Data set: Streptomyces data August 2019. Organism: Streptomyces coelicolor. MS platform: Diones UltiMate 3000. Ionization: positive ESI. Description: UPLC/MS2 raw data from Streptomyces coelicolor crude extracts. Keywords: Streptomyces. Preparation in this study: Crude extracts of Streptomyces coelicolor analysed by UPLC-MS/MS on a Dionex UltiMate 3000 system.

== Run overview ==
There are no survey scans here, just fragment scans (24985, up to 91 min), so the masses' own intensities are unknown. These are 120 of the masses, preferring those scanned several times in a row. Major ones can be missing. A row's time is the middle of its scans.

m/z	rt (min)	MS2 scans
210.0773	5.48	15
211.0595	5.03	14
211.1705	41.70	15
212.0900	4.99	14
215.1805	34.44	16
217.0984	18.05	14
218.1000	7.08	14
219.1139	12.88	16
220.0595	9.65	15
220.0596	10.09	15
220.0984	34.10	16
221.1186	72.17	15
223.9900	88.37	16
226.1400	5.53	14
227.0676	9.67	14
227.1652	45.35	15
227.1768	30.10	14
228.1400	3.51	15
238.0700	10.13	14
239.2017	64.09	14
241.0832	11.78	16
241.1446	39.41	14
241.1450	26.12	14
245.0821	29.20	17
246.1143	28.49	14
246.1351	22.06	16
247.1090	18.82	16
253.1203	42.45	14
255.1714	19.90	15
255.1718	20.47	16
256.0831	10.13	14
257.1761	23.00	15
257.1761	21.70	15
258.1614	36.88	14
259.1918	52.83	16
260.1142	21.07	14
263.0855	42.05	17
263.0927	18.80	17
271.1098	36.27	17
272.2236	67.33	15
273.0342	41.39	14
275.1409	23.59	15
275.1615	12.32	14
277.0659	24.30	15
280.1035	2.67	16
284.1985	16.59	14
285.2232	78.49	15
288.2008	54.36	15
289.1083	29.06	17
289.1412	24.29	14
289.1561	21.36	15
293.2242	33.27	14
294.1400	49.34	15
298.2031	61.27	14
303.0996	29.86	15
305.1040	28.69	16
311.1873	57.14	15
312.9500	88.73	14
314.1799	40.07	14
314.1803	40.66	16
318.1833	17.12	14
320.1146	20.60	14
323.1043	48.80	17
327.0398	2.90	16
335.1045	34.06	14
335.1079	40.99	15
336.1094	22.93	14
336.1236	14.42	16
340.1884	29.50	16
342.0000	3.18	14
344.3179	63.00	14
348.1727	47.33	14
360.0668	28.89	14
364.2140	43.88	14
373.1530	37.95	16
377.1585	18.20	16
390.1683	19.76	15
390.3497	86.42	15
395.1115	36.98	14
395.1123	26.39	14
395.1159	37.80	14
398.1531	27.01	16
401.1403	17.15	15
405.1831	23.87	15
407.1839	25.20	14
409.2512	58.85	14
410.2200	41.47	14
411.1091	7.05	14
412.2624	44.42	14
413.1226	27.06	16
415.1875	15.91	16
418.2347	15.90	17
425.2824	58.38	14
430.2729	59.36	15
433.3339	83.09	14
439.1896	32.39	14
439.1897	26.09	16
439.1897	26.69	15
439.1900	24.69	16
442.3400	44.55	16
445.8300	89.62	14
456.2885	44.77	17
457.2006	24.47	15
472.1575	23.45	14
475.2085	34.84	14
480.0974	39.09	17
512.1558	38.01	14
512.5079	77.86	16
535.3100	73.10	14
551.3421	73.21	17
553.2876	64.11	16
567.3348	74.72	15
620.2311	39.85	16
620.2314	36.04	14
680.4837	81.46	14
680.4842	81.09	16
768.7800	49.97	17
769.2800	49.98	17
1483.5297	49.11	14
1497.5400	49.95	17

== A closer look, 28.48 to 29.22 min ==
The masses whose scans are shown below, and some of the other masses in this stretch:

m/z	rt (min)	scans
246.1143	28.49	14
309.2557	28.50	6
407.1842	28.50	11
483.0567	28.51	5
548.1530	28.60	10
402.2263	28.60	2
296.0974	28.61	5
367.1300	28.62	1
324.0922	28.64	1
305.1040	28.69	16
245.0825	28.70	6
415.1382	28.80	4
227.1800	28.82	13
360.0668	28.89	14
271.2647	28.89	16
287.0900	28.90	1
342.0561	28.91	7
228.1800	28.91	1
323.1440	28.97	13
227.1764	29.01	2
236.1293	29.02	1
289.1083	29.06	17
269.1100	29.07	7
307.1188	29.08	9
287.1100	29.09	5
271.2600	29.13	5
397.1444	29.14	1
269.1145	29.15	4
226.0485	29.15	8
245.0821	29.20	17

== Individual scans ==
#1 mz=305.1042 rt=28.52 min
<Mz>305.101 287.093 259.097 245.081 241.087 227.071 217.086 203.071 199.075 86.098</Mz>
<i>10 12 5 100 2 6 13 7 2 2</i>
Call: Ion C16H17O6+, likely [M+H]+ of C16H16O6; structure open. Confidence 0.78.
Peaks: 203.071: C12H11O3+; 217.086: C13H13O3+ (loss of C3H4O3); 227.071: C14H11O3+ (loss of C2H6O3); 245.081: C14H13O4+ (loss of C2H4O2); 259.097: C15H15O4+ (loss of CH2O2); 287.093: C16H15O5+ (loss of H2O); 305.101: precursor

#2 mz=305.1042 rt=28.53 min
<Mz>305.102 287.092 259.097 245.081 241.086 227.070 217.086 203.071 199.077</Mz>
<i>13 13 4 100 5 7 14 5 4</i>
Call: Ion C16H17O6+, likely [M+H]+ of C16H16O6; structure open. Confidence 0.80.
Peaks: 203.071: C12H11O3+; 217.086: C13H13O3+ (loss of C3H4O3); 227.070: C14H11O3+ (loss of C2H6O3); 241.086: C15H13O3+ (loss of CH2O2 + H2O); 245.081: C14H13O4+ (loss of C2H4O2); 259.097: C15H15O4+ (loss of CH2O2); 287.092: C16H15O5+ (loss of H2O); 305.102: precursor

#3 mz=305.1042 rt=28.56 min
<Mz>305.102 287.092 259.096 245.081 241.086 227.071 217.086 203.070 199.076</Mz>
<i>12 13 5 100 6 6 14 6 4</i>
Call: Ion C16H17O6+, likely [M+H]+ of C16H16O6; structure open. Confidence 0.79.
Peaks: 203.070: C12H11O3+; 217.086: C13H13O3+ (loss of C3H4O3); 227.071: C14H11O3+ (loss of C2H6O3); 241.086: C15H13O3+ (loss of CH2O2 + H2O); 245.081: C14H13O4+ (loss of C2H4O2); 259.096: C15H15O4+ (loss of CH2O2); 287.092: C16H15O5+ (loss of H2O); 305.102: precursor

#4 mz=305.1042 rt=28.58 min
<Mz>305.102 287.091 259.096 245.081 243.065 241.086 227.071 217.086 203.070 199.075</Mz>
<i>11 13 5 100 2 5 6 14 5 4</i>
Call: Ion C16H17O6+, likely [M+H]+ of C16H16O6; structure open. Confidence 0.80.
Peaks: 203.070: C12H11O3+; 217.086: C13H13O3+ (loss of C3H4O3); 227.071: C14H11O3+ (loss of C2H6O3); 241.086: C15H13O3+ (loss of CH2O2 + H2O); 245.081: C14H13O4+ (loss of C2H4O2); 259.096: C15H15O4+ (loss of CH2O2); 287.091: C16H15O5+ (loss of H2O); 305.102: precursor

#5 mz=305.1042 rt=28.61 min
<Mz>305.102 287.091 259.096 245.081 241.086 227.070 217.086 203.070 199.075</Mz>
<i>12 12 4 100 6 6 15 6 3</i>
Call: Ion C16H17O6+, likely [M+H]+ of C16H16O6; structure open. Confidence 0.79.
Peaks: 203.070: C12H11O3+; 217.086: C13H13O3+ (loss of C3H4O3); 227.070: C14H11O3+ (loss of C2H6O3); 241.086: C15H13O3+ (loss of CH2O2 + H2O); 245.081: C14H13O4+ (loss of C2H4O2); 287.091: C16H15O5+ (loss of H2O); 305.102: precursor

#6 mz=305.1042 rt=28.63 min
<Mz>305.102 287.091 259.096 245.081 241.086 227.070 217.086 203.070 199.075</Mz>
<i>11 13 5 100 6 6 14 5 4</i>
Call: Ion C16H17O6+, likely [M+H]+ of C16H16O6; structure open. Confidence 0.80.
Peaks: 199.075: C13H11O2+; 203.070: C12H11O3+; 217.086: C13H13O3+ (loss of C3H4O3); 227.070: C14H11O3+ (loss of C2H6O3); 241.086: C15H13O3+ (loss of CH2O2 + H2O); 245.081: C14H13O4+ (loss of C2H4O2); 259.096: C15H15O4+ (loss of CH2O2); 287.091: C16H15O5+ (loss of H2O); 305.102: precursor

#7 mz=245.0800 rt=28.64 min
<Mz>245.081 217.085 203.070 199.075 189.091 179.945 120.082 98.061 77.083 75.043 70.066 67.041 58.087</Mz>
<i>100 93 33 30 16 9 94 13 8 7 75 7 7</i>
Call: Mass differences fit CO to 217.085, C2H2O to 203.070, CH2O2 to 199.075. Small ions: 98.061 C5H8NO+, 70.066 C4H8N+. No confident formula. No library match.

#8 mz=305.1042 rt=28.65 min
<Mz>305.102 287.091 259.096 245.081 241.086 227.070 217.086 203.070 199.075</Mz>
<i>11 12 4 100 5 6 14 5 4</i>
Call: Ion C16H17O6+, likely [M+H]+ of C16H16O6; structure open. Confidence 0.80.
Peaks: 203.070: C12H11O3+; 217.086: C13H13O3+ (loss of C3H4O3); 227.070: C14H11O3+ (loss of C2H6O3); 241.086: C15H13O3+ (loss of CH2O2 + H2O); 245.081: C14H13O4+ (loss of C2H4O2); 259.096: C15H15O4+ (loss of CH2O2); 287.091: C16H15O5+ (loss of H2O); 305.102: precursor

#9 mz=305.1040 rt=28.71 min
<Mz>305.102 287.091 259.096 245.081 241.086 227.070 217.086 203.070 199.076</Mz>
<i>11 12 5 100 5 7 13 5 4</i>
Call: Ion C16H17O6+, likely [M+H]+ of C16H16O6; structure open. Confidence 0.80.
Peaks: 199.076: C13H11O2+; 203.070: C12H11O3+; 217.086: C13H13O3+ (loss of C3H4O3); 227.070: C14H11O3+ (loss of C2H6O3); 241.086: C15H13O3+ (loss of CH2O2 + H2O); 245.081: C14H13O4+ (loss of C2H4O2); 259.096: C15H15O4+ (loss of CH2O2); 287.091: C16H15O5+ (loss of H2O); 305.102: precursor

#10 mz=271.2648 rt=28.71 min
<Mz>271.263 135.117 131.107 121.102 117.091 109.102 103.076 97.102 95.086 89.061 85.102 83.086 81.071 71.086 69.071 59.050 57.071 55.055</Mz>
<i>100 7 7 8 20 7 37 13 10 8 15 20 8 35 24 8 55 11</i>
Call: Ion C17H35O2+, likely [M+H]+ of C17H34O2; structure open. Confidence 0.99. Likely class: Fatty Acyls.
Chance of each structure for C17H34O2 [M+H]+: Methyl hexadecanoate, CCCCCCCCCCCCCCCC(=O)OC (0.38); something else (0.62)
Peaks: 55.055: C4H7+; 57.071: C4H9+; 59.050: C3H7O+; 69.071: C5H9+; 71.086: C5H11+; 81.071: C6H9+; 83.086: C6H11+; 85.102: C6H13+; 95.086: C7H11+; 97.102: C7H13+; 103.076: C5H11O2+; 109.102: C8H13+; 117.091: C6H13O2+; 121.102: C9H13+; 131.107: C7H15O2+; 135.117: C10H15+; 271.263: precursor

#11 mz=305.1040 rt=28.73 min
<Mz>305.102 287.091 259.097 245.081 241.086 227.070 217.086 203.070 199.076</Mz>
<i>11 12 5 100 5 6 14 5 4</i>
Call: Ion C16H17O6+, likely [M+H]+ of C16H16O6; structure open. Confidence 0.80.
Peaks: 203.070: C12H11O3+; 217.086: C13H13O3+ (loss of C3H4O3); 227.070: C14H11O3+ (loss of C2H6O3); 241.086: C15H13O3+ (loss of CH2O2 + H2O); 245.081: C14H13O4+ (loss of C2H4O2); 259.097: C15H15O4+ (loss of CH2O2); 287.091: C16H15O5+ (loss of H2O); 305.102: precursor

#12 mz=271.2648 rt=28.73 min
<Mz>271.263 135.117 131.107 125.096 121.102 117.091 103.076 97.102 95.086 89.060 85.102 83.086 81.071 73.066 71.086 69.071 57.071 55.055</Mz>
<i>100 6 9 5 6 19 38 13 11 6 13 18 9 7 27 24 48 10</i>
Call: Ion C17H35O2+, likely [M+H]+ of C17H34O2; structure open. Confidence 0.99. Likely class: Fatty Acyls.
Chance of each structure for C17H34O2 [M+H]+: Methyl hexadecanoate, CCCCCCCCCCCCCCCC(=O)OC (0.38); something else (0.62)
Peaks: 55.055: C4H7+; 57.071: C4H9+; 69.071: C5H9+; 71.086: C5H11+; 73.066: C4H9O+; 81.071: C6H9+; 83.086: C6H11+; 85.102: C6H13+; 95.086: C7H11+; 97.102: C7H13+; 103.076: C5H11O2+; 117.091: C6H13O2+; 121.102: C9H13+; 125.096: C8H13O+; 131.107: C7H15O2+; 135.117: C10H15+; 271.263: precursor

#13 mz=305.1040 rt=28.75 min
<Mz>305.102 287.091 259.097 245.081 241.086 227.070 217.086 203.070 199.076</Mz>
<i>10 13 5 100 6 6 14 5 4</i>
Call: Ion C16H17O6+, likely [M+H]+ of C16H16O6; structure open. Confidence 0.80.
Peaks: 199.076: C13H11O2+; 203.070: C12H11O3+; 217.086: C13H13O3+ (loss of C3H4O3); 227.070: C14H11O3+ (loss of C2H6O3); 241.086: C15H13O3+ (loss of CH2O2 + H2O); 245.081: C14H13O4+ (loss of C2H4O2); 259.097: C15H15O4+ (loss of CH2O2); 287.091: C16H15O5+ (loss of H2O); 305.102: precursor

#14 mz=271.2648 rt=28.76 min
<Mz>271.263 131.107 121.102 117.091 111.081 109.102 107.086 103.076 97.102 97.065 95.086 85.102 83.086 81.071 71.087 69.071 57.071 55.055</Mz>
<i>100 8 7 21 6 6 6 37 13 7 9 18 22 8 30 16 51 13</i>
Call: Ion C17H35O2+, likely [M+H]+ of C17H34O2; structure open. Confidence 0.99. Likely class: Fatty Acyls.
Chance of each structure for C17H34O2 [M+H]+: Methyl hexadecanoate, CCCCCCCCCCCCCCCC(=O)OC (0.38); something else (0.62)
Peaks: 55.055: C4H7+; 57.071: C4H9+; 69.071: C5H9+; 71.087: C5H11+; 81.071: C6H9+; 83.086: C6H11+; 85.102: C6H13+; 95.086: C7H11+; 97.065: C6H9O+; 97.102: C7H13+; 103.076: C5H11O2+; 107.086: C8H11+; 109.102: C8H13+; 111.081: C7H11O+; 117.091: C6H13O2+; 121.102: C9H13+; 131.107: C7H15O2+; 271.263: precursor

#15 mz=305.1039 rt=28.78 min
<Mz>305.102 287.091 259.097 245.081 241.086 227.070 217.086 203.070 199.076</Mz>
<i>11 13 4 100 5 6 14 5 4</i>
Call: Ion C16H17O6+, likely [M+H]+ of C16H16O6; structure open. Confidence 0.79.
Peaks: 199.076: C13H11O2+; 203.070: C12H11O3+; 217.086: C13H13O3+ (loss of C3H4O3); 227.070: C14H11O3+ (loss of C2H6O3); 241.086: C15H13O3+ (loss of CH2O2 + H2O); 245.081: C14H13O4+ (loss of C2H4O2); 259.097: C15H15O4+ (loss of CH2O2); 287.091: C16H15O5+ (loss of H2O); 305.102: precursor

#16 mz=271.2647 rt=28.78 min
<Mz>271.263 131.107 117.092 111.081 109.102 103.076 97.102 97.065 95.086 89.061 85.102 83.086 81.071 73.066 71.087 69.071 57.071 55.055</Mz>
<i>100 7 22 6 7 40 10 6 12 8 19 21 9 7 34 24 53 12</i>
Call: Ion C17H35O2+, likely [M+H]+ of C17H34O2; structure open. Confidence 0.99. Likely class: Fatty Acyls.
Chance of each structure for C17H34O2 [M+H]+: Methyl hexadecanoate, CCCCCCCCCCCCCCCC(=O)OC (0.38); something else (0.62)
Peaks: 55.055: C4H7+; 57.071: C4H9+; 69.071: C5H9+; 71.087: C5H11+; 73.066: C4H9O+; 81.071: C6H9+; 83.086: C6H11+; 85.102: C6H13+; 95.086: C7H11+; 97.065: C6H9O+; 97.102: C7H13+; 103.076: C5H11O2+; 109.102: C8H13+; 111.081: C7H11O+; 117.092: C6H13O2+; 131.107: C7H15O2+; 271.263: precursor

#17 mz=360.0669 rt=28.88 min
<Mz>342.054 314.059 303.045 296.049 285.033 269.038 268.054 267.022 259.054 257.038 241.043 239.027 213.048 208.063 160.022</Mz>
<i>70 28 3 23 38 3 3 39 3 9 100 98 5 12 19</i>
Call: [M+H]+ of C16H13N3O5S, probably Indolokine A8, O=C(O)CNC(=O)C1=NC(C(=O)O)=C(c2c[nH]c3ccccc23)SC1. Confidence 0.74. Likely class: Carboxylic acids and derivatives.
Chance of each structure for C16H13N3O5S [M+H]+: Indolokine A8, O=C(O)CNC(=O)C1=NC(C(=O)O)=C(c2c[nH]c3ccccc23)SC1 (0.74); something else (0.26)
Peaks: 160.022: C9H6NS+; 208.063: C13H8N2O+•; 213.048: C12H9N2S+; 239.027: C13H7N2OS+; 241.043: C13H9N2OS+; 257.038: C13H9N2O2S+; 285.033: C14H9N2O3S+ (loss of C2H5NO2); 296.049: C15H10N3O2S+ (loss of CH2O2 + H2O); 314.059: C15H12N3O3S+ (loss of CH2O2); 342.054: C16H12N3O4S+ (loss of H2O)

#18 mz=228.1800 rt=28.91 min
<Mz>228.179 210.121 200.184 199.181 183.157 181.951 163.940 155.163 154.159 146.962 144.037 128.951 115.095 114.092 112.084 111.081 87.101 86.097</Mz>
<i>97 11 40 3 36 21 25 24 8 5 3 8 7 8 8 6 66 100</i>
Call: Best ion formula, uncertain: C12H23N2O2+. What was isolated is the M+1 isotope of that ion.

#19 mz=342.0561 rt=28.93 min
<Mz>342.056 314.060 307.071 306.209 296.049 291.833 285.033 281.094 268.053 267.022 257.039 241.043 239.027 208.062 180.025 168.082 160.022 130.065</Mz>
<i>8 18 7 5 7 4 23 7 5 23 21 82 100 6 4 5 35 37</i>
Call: Elutes with scan 17, and together they fit one molecule, C16H13N3O5S, as [M+H]+ there and [M+H-H2O]+ here. The ion is then C16H12N3O4S+.
Peaks: 130.065: C9H8N+; 160.022: C9H6NS+; 168.082: C12H10N+; 239.027: C13H7N2OS+; 241.043: C13H9N2OS+; 257.039: C13H9N2O2S+ (loss of C3H3NO2); 268.053: C14H10N3OS+ (loss of C2H2O3); 285.033: C14H9N2O3S+ (loss of C2H3NO); 296.049: C15H10N3O2S+ (loss of CH2O2); 314.060: C15H12N3O3S+ (loss of CO); 342.056: precursor

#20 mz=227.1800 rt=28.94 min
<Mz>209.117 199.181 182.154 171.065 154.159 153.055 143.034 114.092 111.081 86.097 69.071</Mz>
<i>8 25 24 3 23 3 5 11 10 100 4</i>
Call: No confident formula. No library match.

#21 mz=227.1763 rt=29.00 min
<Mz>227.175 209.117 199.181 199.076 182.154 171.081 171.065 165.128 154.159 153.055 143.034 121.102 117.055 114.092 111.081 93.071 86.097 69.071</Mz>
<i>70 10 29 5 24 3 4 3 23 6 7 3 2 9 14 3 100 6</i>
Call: Ion C12H23N2O2+, likely [M+H]+ of C12H22N2O2; structure open. Confidence 0.99. Likely class: Carboxylic acids and derivatives.
Chance of each structure for C12H22N2O2 [M+H]+: Cyclo(L-leucyl-leucyl), CC(C)CC1NC(=O)C(CC(C)C)NC1=O (0.16); Cyclo-(Leu-Ile), CCC(C)C1N=C(O)C(CC(C)C)N=C1O (0.07); cyclo(L-isoleucyl-isoleucyl), CCC(C)C1NC(=O)C(C(C)CC)NC1=O (0.03); something else (0.74)
Peaks: 69.071: C5H9+; 86.097: C5H12N+; 111.081: C7H11O+; 114.092: C6H12NO+; 154.159: C10H20N+ (loss of C2H3NO2); 182.154: C11H20NO+ (loss of CH3NO); 199.181: C11H23N2O+ (loss of CO); 227.175: precursor

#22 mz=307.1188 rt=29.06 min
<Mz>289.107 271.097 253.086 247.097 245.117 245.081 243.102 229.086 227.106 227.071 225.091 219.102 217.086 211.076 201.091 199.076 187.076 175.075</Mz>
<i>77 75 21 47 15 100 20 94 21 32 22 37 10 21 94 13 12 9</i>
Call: Best ion formula, uncertain: C16H19O6+. Confidence 0.86.
Peaks: 175.075: C11H11O2+; 187.076: C12H11O2+; 199.076: C13H11O2+; 201.091: C13H13O2+; 211.076: C14H11O2+; 217.086: C13H13O3+ (loss of C3H6O3); 219.102: C13H15O3+ (loss of C3H4O3); 225.091: C15H13O2+; 227.071: C14H11O3+; 227.106: C15H15O2+ (loss of CH4O4); 229.086: C14H13O3+ (loss of C2H6O3); 243.102: C15H15O3+ (loss of CH2O2 + H2O); 245.081: C14H13O4+ (loss of C2H6O2); 245.117: C15H17O3+ (loss of CH2O3); 247.097: C14H15O4+ (loss of C2H4O2); 253.086: C16H13O3+ (loss of 3 H2O); 271.097: C16H15O4+ (loss of 2 H2O); 289.107: C16H17O5+ (loss of H2O)

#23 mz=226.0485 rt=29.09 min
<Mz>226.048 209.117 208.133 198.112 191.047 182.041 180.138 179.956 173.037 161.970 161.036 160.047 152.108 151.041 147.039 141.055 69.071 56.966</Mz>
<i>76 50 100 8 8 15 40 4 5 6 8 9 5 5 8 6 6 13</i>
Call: Small ions: 69.071 C5H9+. No confident formula. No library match.

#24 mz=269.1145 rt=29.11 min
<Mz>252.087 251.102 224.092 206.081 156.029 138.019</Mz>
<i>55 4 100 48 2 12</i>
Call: Ion C12H17N2O5+, likely [M+H]+ of C12H16N2O5; structure open. Confidence 0.95.
Peaks: 138.019: C6H4NO3+; 206.081: C11H12NO3+ (loss of CH5NO2); 224.092: C11H14NO4+ (loss of CH3NO); 252.087: C12H14NO5+ (loss of NH3)

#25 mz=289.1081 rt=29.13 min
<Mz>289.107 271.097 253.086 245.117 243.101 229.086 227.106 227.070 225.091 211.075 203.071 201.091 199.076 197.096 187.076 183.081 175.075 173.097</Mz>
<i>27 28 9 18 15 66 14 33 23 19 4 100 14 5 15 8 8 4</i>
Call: Composition C16H17O5+; not identified further. Confidence 1.00.
Peaks: 173.097: C12H13O+; 175.075: C11H11O2+; 183.081: C13H11O+; 187.076: C12H11O2+; 197.096: C14H13O+ (loss of C2H4O4); 199.076: C13H11O2+ (loss of C3H6O3); 201.091: C13H13O2+ (loss of C3H4O3); 203.071: C12H11O3+ (loss of C4H6O2); 211.075: C14H11O2+ (loss of C2H6O3); 225.091: C15H13O2+ (loss of CH2O2 + H2O); 227.070: C14H11O3+ (loss of C2H6O2); 229.086: C14H13O3+ (loss of C2H4O2); 243.101: C15H15O3+ (loss of CH2O2); 245.117: C15H17O3+ (loss of CO2); 253.086: C16H13O3+ (loss of 2 H2O); 271.097: C16H15O4+ (loss of H2O); 289.107: precursor

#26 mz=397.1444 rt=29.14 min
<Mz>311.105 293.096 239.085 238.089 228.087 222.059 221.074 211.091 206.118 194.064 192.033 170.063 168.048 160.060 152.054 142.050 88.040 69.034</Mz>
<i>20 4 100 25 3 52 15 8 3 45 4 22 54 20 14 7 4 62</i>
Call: Ion C18H25N2O6S+, likely [M+H]+ of C18H24N2O6S; structure open. Confidence 0.82.
Peaks: 69.034: C4H5O+; 88.040: C3H6NO2+; 142.050: C6H8NO3+; 152.054: C8H10NS+; 160.060: C6H10NO4+; 168.048: C8H10NOS+; 170.063: C8H12NOS+; 194.064: C10H12NOS+; 211.091: C10H15N2OS+; 221.074: C11H13N2OS+; 222.059: C11H12NO2S+; 238.089: C12H16NO2S+; 239.085: C11H15N2O2S+

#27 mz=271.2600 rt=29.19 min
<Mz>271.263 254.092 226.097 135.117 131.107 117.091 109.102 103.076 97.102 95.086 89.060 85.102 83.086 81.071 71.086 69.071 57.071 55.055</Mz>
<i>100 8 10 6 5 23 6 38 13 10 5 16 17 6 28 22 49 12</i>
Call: Small ions: 71.086 C5H11+, 69.071 C5H9+, 57.071 C4H9+. No confident formula. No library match.

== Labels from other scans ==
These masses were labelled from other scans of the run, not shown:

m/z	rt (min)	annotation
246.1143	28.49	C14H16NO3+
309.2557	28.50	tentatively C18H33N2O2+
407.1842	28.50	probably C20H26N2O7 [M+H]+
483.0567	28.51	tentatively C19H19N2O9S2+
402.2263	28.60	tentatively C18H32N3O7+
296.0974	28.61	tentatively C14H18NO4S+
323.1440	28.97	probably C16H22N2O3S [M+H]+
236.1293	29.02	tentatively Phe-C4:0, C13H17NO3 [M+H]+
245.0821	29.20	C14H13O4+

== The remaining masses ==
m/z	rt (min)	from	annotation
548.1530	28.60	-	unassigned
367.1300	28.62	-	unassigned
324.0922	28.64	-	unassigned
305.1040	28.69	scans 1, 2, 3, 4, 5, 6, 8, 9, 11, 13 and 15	probably C16H16O6 [M+H]+
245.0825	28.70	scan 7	unassigned
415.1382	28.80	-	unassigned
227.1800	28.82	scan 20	unassigned
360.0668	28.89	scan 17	likely Indolokine A8, C16H13N3O5S [M+H]+
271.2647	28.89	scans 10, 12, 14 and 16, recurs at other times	probably C17H34O2 [M+H]+ (perhaps background, or a peak's tail)
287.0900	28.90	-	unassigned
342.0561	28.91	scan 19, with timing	probably [M+H-H2O]+ of the molecule that gives 360.0668 (likely Indolokine A8)
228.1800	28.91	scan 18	perhaps an isotope peak of C12H23N2O2+
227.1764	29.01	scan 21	probably C12H22N2O2 [M+H]+
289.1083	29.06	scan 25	C16H17O5+
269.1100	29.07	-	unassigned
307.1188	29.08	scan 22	tentatively C16H19O6+
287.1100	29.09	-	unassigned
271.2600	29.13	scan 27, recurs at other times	unassigned (perhaps background, or a peak's tail)
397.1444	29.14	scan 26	probably C18H24N2O6S [M+H]+
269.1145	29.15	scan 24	probably C12H16N2O5 [M+H]+
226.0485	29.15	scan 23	unassigned

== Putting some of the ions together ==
- At 28.89 min, 2 masses probably come from one molecule, likely Indolokine A8 (C16H13N3O5S): 360.0668 [M+H]+ and 342.0561 [M+H-H2O]+.